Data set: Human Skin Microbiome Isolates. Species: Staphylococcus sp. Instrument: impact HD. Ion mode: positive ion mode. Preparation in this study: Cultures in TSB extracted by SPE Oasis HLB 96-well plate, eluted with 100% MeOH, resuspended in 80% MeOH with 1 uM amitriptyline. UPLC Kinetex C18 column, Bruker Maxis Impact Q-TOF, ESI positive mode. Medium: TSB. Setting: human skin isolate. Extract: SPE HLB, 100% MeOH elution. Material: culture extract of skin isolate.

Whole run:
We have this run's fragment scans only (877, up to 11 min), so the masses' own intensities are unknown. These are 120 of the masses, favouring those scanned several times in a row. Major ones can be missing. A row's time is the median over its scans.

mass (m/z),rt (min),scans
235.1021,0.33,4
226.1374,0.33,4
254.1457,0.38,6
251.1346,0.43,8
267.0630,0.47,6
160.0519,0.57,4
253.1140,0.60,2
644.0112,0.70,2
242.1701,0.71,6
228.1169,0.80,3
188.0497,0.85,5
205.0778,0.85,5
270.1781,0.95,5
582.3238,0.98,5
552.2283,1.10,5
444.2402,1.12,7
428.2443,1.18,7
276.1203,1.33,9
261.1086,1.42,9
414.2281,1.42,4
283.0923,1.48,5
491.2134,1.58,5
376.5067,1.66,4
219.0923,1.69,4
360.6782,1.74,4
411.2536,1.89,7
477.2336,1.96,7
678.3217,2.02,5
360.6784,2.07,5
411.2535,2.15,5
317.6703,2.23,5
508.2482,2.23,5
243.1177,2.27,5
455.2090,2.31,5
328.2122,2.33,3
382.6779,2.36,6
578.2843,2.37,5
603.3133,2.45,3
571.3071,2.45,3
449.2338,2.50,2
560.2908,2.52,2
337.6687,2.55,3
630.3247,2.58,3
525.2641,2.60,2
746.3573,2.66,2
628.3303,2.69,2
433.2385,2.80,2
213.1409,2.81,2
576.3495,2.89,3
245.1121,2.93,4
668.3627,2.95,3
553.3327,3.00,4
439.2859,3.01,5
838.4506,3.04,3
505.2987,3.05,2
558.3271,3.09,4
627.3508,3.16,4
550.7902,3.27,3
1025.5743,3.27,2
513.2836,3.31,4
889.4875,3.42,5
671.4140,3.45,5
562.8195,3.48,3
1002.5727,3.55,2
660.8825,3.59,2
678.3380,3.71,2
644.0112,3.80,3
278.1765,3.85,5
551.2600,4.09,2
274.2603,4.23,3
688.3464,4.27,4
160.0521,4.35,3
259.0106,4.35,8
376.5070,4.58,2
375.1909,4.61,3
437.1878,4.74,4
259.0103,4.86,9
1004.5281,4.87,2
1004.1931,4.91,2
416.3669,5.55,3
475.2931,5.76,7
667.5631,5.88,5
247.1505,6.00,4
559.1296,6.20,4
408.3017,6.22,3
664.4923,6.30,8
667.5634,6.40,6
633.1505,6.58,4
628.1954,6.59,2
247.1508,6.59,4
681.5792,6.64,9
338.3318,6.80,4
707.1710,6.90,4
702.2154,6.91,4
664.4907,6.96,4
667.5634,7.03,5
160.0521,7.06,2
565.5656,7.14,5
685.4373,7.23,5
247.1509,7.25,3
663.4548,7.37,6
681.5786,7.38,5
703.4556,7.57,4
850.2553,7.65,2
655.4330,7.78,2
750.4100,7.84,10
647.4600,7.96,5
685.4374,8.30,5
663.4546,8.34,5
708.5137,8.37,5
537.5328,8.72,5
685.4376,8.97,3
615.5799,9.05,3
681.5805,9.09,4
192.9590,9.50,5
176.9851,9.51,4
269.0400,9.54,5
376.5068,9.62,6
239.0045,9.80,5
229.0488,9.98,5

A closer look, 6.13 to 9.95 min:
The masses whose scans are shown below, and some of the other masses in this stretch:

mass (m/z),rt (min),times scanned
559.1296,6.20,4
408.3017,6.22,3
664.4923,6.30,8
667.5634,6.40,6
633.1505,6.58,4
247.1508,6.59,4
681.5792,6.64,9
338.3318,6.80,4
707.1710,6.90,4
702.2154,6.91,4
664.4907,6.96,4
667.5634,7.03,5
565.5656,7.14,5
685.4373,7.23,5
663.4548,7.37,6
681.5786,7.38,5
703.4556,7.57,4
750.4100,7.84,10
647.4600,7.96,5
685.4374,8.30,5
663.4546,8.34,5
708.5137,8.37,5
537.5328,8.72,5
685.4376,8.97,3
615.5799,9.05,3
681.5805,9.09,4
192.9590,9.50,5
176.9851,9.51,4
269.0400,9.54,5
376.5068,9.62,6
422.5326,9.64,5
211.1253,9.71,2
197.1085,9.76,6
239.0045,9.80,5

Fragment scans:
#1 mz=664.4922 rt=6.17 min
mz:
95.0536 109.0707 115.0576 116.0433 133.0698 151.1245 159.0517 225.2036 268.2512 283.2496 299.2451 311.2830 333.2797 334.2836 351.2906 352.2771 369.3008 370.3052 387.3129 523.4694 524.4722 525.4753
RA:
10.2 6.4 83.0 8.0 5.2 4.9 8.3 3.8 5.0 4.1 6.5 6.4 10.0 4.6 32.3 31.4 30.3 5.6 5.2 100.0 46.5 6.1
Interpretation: Fragments are those of a phosphatidylethanolamine. Mass fits PE 30:0, C35H70NO8P, as [M+H]+. Only the total of carbons and double bonds is known.
Fragment ions: 333.2797 C22H37O2+ | 351.2906 C22H39O3+ | 369.3008 C22H41O4+

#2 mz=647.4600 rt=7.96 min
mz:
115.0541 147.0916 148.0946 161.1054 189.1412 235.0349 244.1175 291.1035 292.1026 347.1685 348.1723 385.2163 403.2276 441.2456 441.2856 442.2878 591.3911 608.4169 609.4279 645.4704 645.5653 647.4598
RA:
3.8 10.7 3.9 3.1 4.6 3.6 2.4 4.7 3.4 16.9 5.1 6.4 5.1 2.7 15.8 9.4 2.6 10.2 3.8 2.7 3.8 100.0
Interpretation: Low-mass fragments fit 147.0916 C9H11N2+, 115.0541 C9H7+.

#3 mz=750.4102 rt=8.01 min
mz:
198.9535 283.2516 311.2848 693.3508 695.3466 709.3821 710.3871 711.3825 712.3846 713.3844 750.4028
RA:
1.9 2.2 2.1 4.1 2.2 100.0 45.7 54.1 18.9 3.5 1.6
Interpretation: Tentative formulas, best first: C34H67NNaO11P2+ 0.14.

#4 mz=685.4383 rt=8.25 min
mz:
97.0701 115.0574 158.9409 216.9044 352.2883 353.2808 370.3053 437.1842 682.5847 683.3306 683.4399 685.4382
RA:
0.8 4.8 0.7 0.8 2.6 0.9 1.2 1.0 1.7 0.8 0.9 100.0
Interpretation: Tentative composition C42H63NaO4P+. Another ion of the same compound would help confirm this.

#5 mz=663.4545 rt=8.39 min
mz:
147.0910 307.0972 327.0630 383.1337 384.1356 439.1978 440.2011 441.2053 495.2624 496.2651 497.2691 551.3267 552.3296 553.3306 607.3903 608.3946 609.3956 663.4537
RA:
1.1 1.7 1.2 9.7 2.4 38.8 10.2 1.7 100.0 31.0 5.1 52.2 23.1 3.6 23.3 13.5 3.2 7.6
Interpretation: Ion formula C42H64O4P+; adduct and structure open. A better scan would help confirm this.

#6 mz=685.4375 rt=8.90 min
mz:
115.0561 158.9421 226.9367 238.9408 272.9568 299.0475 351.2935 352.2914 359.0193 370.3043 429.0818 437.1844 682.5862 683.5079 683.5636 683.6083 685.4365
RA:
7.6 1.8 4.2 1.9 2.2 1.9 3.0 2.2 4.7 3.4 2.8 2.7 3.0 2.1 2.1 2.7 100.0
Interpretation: Ion formula C42H63NaO4P+; adduct and structure open. Another ion of the same compound would help confirm this.

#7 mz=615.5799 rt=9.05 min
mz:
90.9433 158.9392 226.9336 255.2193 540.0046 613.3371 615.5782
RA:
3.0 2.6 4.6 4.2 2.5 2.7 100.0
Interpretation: Reads as inorganic or metal-containing ion.

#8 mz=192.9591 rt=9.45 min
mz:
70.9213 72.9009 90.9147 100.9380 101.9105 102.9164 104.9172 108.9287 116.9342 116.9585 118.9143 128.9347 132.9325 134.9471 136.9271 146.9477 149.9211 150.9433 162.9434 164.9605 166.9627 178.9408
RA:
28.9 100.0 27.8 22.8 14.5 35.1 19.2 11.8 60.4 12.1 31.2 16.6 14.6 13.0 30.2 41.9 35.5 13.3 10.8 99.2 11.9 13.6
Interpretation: Reads as inorganic or metal-containing ion.

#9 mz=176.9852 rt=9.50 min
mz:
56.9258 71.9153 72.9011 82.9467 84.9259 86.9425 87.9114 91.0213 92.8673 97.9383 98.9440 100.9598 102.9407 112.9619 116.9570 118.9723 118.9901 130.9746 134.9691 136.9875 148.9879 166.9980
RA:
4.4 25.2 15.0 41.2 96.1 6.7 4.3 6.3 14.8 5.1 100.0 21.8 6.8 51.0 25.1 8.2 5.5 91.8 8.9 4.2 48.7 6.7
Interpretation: Reads as inorganic or metal-containing ion.

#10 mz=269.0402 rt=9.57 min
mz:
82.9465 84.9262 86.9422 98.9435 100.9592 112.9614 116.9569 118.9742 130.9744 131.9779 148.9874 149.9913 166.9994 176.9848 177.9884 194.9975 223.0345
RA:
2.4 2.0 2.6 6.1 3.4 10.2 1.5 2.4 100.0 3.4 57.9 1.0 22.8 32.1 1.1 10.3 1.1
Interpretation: Reads as inorganic or metal-containing ion.

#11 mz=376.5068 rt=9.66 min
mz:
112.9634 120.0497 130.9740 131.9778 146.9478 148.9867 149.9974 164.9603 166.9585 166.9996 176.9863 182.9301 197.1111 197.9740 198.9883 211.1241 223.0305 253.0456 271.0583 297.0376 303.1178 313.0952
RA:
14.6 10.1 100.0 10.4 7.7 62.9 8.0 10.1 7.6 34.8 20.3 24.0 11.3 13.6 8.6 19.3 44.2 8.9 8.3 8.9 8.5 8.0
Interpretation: Reads as inorganic or metal-containing ion. A better scan would help confirm this.

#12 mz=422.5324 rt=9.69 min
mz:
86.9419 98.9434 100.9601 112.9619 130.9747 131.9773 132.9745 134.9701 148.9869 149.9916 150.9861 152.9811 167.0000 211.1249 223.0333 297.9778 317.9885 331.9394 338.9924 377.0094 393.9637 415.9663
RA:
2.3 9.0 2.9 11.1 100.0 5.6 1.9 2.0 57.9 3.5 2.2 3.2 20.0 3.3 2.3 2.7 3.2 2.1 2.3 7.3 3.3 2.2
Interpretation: Reads as inorganic or metal-containing ion.

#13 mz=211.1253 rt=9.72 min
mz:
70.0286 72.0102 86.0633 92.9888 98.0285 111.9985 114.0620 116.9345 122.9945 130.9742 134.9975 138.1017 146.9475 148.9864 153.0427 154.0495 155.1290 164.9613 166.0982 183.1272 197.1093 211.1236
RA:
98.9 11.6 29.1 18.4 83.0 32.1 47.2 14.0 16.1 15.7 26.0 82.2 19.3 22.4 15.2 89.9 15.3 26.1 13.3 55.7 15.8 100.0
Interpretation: Unknown.

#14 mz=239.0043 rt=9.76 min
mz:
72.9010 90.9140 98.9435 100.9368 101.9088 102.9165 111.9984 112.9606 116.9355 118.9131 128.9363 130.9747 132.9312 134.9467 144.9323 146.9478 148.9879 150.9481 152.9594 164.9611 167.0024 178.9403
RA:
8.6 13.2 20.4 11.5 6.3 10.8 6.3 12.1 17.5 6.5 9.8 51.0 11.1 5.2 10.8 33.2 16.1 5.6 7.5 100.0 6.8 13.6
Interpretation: Reads as inorganic or metal-containing ion.

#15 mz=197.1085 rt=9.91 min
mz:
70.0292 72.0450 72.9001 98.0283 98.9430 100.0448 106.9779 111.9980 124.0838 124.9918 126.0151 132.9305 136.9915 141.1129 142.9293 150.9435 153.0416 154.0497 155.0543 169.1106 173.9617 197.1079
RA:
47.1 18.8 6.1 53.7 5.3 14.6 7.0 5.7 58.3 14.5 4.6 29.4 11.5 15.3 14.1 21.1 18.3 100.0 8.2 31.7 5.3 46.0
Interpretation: Not annotated.

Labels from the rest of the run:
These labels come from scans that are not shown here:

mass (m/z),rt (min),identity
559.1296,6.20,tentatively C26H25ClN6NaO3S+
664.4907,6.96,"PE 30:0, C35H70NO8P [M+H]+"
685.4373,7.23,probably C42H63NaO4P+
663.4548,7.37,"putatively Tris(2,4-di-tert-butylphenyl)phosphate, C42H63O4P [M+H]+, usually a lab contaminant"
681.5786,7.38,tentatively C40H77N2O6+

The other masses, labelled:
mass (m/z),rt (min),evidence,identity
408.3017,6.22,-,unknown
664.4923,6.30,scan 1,"PE 30:0, C35H70NO8P [M+H]+"
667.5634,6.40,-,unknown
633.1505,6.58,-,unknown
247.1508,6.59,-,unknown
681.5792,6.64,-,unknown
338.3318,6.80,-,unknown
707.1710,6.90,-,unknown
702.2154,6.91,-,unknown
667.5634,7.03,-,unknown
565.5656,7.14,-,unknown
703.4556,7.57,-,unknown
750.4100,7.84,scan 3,unknown
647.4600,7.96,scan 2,unknown
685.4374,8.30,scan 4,tentatively C42H63NaO4P+
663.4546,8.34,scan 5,probably C42H64O4P+
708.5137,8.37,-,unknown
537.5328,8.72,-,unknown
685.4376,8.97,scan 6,probably C42H63NaO4P+
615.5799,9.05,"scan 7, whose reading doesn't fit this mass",unknown
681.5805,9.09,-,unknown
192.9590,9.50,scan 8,probably an inorganic or metal-containing ion
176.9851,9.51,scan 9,probably an inorganic or metal-containing ion
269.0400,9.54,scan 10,probably an inorganic or metal-containing ion
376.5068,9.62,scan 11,probably an inorganic or metal-containing ion
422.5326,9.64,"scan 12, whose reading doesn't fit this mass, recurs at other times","unknown (perhaps background, or a peak's tail)"
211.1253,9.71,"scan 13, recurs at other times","unknown (perhaps background, or a peak's tail)"
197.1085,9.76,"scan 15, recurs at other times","unknown (perhaps background, or a peak's tail)"
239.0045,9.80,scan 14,probably an inorganic or metal-containing ion